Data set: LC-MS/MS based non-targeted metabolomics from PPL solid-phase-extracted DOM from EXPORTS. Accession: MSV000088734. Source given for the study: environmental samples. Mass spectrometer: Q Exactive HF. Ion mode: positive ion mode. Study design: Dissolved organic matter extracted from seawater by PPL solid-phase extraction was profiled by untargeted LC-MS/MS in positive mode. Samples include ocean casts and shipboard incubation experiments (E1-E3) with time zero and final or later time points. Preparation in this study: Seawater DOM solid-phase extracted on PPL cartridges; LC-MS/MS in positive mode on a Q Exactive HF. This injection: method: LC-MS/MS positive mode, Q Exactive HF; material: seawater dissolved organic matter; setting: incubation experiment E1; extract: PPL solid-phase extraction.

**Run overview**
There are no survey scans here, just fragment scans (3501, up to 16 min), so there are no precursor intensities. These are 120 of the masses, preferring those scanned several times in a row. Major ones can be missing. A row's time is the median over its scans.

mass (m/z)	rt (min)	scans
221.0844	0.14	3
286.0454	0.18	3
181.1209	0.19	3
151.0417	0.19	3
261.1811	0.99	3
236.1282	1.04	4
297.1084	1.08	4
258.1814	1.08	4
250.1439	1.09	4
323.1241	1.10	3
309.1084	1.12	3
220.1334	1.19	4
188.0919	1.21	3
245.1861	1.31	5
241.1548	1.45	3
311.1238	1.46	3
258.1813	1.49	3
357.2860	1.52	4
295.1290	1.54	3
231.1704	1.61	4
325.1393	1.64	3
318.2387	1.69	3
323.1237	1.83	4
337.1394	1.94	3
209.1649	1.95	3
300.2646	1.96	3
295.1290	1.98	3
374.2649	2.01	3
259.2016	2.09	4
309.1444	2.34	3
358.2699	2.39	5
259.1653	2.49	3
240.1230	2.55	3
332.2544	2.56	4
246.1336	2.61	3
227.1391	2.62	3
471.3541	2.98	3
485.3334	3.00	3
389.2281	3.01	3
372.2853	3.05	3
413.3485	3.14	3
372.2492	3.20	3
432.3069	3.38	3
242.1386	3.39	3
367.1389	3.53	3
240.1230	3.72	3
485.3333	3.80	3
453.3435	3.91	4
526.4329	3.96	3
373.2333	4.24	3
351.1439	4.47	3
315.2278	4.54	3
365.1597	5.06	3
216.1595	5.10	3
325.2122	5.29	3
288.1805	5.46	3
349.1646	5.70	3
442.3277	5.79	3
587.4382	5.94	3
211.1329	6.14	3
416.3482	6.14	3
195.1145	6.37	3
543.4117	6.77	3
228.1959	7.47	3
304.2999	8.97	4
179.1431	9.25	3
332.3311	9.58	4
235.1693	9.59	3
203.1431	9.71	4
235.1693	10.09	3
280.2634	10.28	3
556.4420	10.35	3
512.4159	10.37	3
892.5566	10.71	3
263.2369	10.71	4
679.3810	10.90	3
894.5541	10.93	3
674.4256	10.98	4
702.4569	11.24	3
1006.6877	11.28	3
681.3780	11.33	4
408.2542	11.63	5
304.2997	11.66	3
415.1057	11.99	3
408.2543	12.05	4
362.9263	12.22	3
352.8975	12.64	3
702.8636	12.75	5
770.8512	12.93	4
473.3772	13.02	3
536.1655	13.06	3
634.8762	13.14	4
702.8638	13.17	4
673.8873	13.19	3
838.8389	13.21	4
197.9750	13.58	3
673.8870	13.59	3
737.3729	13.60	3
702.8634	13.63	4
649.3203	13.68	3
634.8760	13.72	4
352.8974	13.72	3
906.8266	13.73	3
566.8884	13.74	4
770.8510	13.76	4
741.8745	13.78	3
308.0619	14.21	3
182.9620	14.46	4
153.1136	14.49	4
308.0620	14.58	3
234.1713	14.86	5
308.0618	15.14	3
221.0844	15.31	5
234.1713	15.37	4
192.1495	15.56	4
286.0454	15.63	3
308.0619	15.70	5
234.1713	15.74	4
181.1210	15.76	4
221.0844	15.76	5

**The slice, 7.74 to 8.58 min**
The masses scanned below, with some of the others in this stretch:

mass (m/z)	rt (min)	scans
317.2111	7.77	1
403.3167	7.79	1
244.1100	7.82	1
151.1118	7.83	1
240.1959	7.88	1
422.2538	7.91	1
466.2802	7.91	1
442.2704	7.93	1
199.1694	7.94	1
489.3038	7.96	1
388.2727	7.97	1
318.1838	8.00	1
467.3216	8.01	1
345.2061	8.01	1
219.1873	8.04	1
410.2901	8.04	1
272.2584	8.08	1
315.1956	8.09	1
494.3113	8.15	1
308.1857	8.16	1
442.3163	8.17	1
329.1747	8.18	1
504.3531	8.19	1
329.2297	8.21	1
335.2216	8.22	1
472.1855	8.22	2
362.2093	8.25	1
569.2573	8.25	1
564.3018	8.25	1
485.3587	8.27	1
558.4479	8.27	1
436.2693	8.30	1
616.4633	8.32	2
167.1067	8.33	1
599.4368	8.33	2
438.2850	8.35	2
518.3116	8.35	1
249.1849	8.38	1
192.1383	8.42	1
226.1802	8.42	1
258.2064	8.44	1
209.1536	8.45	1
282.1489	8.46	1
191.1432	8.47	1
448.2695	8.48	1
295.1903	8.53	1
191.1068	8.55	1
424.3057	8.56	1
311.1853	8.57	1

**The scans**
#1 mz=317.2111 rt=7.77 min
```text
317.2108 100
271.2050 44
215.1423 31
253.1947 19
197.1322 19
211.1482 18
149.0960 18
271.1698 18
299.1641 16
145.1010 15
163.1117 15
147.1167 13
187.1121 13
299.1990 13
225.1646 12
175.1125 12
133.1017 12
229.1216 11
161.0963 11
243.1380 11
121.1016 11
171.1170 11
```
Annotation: Ion formula C20H29O3+; adduct and structure open.
Peaks:
317.2108 C20H29O3+ (precursor)
271.1698 C18H23O2+ (C2H6O lost)
253.1947 C19H25+ (CH2O2 + H2O lost)
243.1380 C16H19O2+ (C4H10O lost)
225.1646 C17H21+ (C3H8O3 lost)
211.1482 C16H19+
197.1322 C15H17+
187.1121 C13H15O+
175.1125 C12H15O+
171.1170 C13H15+
163.1117 C11H15O+
161.0963 C11H13O+
149.0960 C10H13O+
147.1167 C11H15+
145.1010 C11H13+
133.1017 C10H13+
121.1016 C9H13+
Structure candidates, most likely first:
7-oxo-13-epi-pimara-8,15-dien-18-oic acid, C=CC1(C)CCC2=C(C1)C(=O)CC1C(C)(C(=O)O)CCCC21C as [M+H]+: 6%
C=CC1(C)CC2CCC3C(C)(C(=O)O)CCCC3(C)C2=CC1=O as [M+H]+: 4%
C=CC1(C)CCC2=C(CCC3C(C)(C(=O)O)CCCC23C)C1=O as [M+H]+: 4%
C=C1C(=O)C23CCC4C(C)(C(=O)O)CCCC4(C)C2CCC1C3 as [M+H]+: 3%
CC(C)C1(O)C=C2C(=O)CC3C(C)(C(=O)O)CCCC3(C)C2CC1 as [M+H-H2O]+: 3%
none of these: 80%

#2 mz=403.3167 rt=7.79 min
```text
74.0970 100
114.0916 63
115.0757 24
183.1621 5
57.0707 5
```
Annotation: Candidate ion formulas, none certain: C21H43N2O5+ 0.58. Top candidate: [M+H]+ of C21H42N2O5. Assuming C21H43N2O5+: assigned product ions: 115.0757 C6H11O2+, 114.0916 C6H12NO+, 74.0970 C4H12N+, 57.0707 C4H9+. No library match.

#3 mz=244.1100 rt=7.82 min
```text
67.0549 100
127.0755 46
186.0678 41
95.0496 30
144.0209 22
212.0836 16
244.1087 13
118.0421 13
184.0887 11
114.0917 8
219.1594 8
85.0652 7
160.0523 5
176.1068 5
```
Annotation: Mass differences fit CH4O to 212.0836, C2H4O2 to 184.0887. Low-mass fragments fit 127.0755 C7H11O2+, 114.0917 C6H12NO+, 95.0496 C6H7O+, 85.0652 C5H9O+, 67.0549 C5H7+. Candidate ion formulas, none certain: C11H19NO3P+ 0.50. Top candidate: [M+H]+ of C11H18NO3P. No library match.

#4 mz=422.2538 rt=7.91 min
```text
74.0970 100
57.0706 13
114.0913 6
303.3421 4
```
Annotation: Best ion formula, uncertain: C23H36NO6+. This scan alone may not settle the call.
Peaks:
114.0913 C6H12NO+
74.0970 C4H12N+
57.0706 C4H9+

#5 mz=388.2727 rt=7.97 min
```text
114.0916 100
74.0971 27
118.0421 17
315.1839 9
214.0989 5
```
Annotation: Low-mass fragments fit 114.0916 C6H12NO+, 74.0971 C4H12N+. No confident formula. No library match.

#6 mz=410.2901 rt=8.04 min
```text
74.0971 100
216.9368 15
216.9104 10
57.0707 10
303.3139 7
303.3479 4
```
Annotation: Best ion formula, uncertain: C23H40NO5+. This scan alone may not settle the call.
Peaks:
74.0971 C4H12N+
57.0707 C4H9+

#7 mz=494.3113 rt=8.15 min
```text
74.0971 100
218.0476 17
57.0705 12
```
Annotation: Best ion formula, uncertain: C27H44NO7+. Another ion of the same compound would help confirm this.
Peaks:
74.0971 C4H12N+
57.0705 C4H9+

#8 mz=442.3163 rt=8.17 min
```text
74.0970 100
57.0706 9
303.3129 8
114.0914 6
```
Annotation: Best ion formula, uncertain: C24H44NO6+.
Peaks:
114.0914 C6H12NO+
74.0970 C4H12N+
57.0706 C4H9+

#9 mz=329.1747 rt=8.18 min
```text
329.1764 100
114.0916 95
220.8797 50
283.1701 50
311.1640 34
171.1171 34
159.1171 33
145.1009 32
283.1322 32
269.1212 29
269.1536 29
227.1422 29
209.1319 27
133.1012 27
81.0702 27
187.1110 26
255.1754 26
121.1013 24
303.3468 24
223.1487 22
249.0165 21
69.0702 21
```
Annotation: Best ion formula, uncertain: C20H25O4+.

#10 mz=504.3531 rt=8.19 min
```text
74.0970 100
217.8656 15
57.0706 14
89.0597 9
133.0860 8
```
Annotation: Candidate ion formulas, none certain: C26H50NO8+ 0.50. Assuming C26H50NO8+: fragments: 133.0860 C6H13O3+, 89.0597 C4H9O2+, 74.0970 C4H12N+, 57.0706 C4H9+. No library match.

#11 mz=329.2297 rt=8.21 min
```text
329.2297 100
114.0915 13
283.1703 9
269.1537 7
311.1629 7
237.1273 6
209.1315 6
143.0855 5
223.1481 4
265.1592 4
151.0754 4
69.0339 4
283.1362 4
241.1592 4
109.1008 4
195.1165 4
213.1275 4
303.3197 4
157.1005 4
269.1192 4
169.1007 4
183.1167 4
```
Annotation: Ion formula C16H34NaO5+; adduct and structure open. Another ion of the same compound would help confirm this.

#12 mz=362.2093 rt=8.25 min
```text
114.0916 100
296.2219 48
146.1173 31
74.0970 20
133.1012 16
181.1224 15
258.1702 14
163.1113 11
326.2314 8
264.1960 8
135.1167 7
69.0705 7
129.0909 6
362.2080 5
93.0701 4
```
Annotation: Low-mass fragments fit 135.1167 C10H15+, 133.1012 C10H13+, 129.0909 C7H13O2+, 114.0916 C6H12NO+, 74.0970 C4H12N+, 69.0705 C5H9+. No confident formula. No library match.

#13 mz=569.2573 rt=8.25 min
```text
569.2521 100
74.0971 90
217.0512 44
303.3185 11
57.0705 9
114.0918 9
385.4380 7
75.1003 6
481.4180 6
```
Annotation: Low-mass fragments fit 114.0918 C6H12NO+, 74.0971 C4H12N+. No confident formula. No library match.

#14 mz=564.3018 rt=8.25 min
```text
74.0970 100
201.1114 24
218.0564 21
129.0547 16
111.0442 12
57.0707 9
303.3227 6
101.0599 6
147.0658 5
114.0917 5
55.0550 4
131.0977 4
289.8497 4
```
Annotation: Best ion formula, uncertain: C26H46NO12+.
Peaks:
147.0658 C6H11O4+
129.0547 C6H9O3+
111.0442 C6H7O2+
101.0599 C5H9O2+
57.0707 C4H9+
55.0550 C4H7+

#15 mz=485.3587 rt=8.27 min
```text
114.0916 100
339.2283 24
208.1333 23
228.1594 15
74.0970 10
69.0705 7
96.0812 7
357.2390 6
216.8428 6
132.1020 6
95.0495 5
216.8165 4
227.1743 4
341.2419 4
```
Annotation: [M+H]+ of C26H48N2O6; a weak lead is O=C(O)CCCCCNC(=O)CCCCCCCCCCCCC(=O)NCCCCCC(=O)O or something close to it. Class: Fatty Acyls.
Peaks:
357.2390 C18H33N2O5+
339.2283 C18H31N2O4+
228.1594 C12H22NO3+
208.1333 C12H18NO2+
132.1020 C6H14NO2+
114.0916 C6H12NO+
96.0812 C6H10N+
95.0495 C6H7O+
74.0970 C4H12N+
69.0705 C5H9+

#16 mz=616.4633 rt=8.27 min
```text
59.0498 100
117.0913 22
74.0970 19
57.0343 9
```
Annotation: Tentatively PPG (10), CC(O)COC(C)COC(C)COC(C)COC(C)COC(C)COC(C)COC(C)COC(C)COC(C)CO (C30H62O11, [M+NH4]+). Class: Organooxygen compounds.
Peaks:
117.0913 C6H13O2+
59.0498 C3H7O+
57.0343 C3H5O+
Structure candidates for C30H62O11 [M+NH4]+, most likely first:
PPG (10), CC(O)COC(C)COC(C)COC(C)COC(C)COC(C)COC(C)COC(C)COC(C)COC(C)CO: 58%
CC(O)COC(C)COC(C)COC(C)COC(C)COCC(C)OCC(C)OCC(C)OCC(C)OCC(C)O: 9%
none of these: 33%

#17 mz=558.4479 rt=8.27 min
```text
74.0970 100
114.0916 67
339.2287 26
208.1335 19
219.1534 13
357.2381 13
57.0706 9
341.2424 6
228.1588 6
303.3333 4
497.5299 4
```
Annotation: Low-mass fragments fit 114.0916 C6H12NO+, 74.0970 C4H12N+. Candidate ion formulas, none certain: C30H60N3O6+ 0.09. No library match.

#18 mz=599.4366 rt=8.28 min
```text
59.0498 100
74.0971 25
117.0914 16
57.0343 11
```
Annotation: Comes out with scan 16, and together they fit one molecule, C30H62O11, as [M+NH4]+ there and [M+H]+ here. Likely PPG (10), CC(O)COC(C)COC(C)COC(C)COC(C)COC(C)COC(C)COC(C)COC(C)COC(C)CO or a close isomer (C30H62O11, [M+H]+). Class: Organooxygen compounds.
Peaks:
117.0914 C6H13O2+
59.0498 C3H7O+
57.0343 C3H5O+
Structure candidates for C30H62O11 [M+H]+, most likely first:
PPG (10), CC(O)COC(C)COC(C)COC(C)COC(C)COC(C)COC(C)COC(C)COC(C)COC(C)CO: 45%
CC(O)COC(C)COC(C)COC(C)COC(C)COCC(C)OCC(C)OCC(C)OCC(C)OCC(C)O: 11%
none of these: 44%

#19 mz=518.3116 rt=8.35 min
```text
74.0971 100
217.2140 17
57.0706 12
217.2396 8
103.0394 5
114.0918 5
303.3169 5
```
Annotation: Low-mass fragments fit 114.0918 C6H12NO+, 103.0394 C4H7O3+, 74.0971 C4H12N+. No confident formula. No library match.

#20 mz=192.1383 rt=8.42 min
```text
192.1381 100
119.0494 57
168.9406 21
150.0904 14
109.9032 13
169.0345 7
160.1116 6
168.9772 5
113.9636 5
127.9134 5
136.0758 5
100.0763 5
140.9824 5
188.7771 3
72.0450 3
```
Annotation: [M+H]+ of C12H17NO, probably DEET, CCN(CC)C(=O)c1cccc(C)c1. Class: Benzene and substituted derivatives.
Peaks:
192.1381 C12H18NO+ (precursor)
160.1116 C11H14N+ (CH4O lost)
136.0758 C8H10NO+ (C4H8 lost)
119.0494 C8H7O+ from *C(=O)c1cccc(C)c1
100.0763 C5H10NO+ from *C(=O)N(CC)CC
72.0450 C3H6NO+
Structure candidates for C12H17NO [M+H]+, most likely first:
DEET, CCN(CC)C(=O)c1cccc(C)c1: 78%
N,N-diethyl-4-methylbenzamide, CCN(CC)C(=O)c1ccc(C)cc1: 7%
none of these: 15%

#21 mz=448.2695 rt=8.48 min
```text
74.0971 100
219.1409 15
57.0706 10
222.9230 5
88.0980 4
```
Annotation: Low-mass fragments fit 74.0971 C4H12N+. Candidate ion formulas, none certain: C25H38NO6+ 0.27. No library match.

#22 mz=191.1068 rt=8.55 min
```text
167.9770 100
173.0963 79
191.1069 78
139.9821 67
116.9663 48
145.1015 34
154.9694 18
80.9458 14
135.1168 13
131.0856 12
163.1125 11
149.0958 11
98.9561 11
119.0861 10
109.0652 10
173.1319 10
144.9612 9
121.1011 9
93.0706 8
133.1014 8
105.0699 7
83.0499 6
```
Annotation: Ion formula C12H15O2+; adduct and structure open.

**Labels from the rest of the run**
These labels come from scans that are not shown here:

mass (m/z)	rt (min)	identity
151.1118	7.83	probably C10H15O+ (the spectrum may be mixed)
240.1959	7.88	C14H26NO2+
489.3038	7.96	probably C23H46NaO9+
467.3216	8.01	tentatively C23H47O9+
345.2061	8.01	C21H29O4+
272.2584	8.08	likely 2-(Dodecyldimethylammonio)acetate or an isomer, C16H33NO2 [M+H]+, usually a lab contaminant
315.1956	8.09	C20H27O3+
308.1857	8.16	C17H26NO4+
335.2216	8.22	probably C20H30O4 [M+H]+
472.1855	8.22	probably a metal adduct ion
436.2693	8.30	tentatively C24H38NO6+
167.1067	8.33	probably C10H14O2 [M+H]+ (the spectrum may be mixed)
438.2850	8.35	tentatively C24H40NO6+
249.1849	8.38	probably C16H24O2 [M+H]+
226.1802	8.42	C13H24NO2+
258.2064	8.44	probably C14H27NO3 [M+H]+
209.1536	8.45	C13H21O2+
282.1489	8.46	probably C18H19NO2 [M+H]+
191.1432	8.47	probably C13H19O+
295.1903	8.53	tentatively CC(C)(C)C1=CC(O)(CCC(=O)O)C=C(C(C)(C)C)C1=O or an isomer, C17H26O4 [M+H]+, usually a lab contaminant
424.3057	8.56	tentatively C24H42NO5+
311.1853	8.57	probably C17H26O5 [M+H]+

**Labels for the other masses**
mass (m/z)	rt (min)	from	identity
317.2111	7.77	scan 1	C20H29O3+
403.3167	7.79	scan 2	unassigned
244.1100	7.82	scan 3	unassigned
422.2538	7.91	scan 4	tentatively C23H36NO6+
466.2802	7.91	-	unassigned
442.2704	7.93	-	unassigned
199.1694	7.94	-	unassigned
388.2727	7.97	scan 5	unassigned
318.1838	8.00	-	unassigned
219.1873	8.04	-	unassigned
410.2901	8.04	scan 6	tentatively C23H40NO5+
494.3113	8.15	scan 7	tentatively C27H44NO7+
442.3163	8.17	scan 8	tentatively C24H44NO6+
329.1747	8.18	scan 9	tentatively C20H25O4+
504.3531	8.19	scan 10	unassigned
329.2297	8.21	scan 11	probably C16H34NaO5+
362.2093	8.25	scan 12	unassigned
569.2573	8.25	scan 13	unassigned
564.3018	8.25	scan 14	tentatively C26H46NO12+
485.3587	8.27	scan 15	tentatively O=C(O)CCCCCNC(=O)CCCCCCCCCCCCC(=O)NCCCCCC(=O)O or an isomer, C26H48N2O6 [M+H]+, usually a lab contaminant
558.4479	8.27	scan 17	unassigned
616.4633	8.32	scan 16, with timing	probably [M+NH4]+ of the molecule that gives 599.4368 (likely PPG (10) or an isomer), usually a lab contaminant
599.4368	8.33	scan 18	likely PPG (10) or an isomer, C30H62O11 [M+H]+, usually a lab contaminant
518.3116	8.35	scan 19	unassigned
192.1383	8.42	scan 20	likely DEET, C12H17NO [M+H]+
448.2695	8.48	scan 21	unassigned
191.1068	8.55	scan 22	probably C12H15O2+

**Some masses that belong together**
- At 8.33 min, 2 masses probably come from one molecule, likely PPG (10) or an isomer (C30H62O11), usually a lab contaminant: 599.4368 [M+H]+ and 616.4633 [M+NH4]+.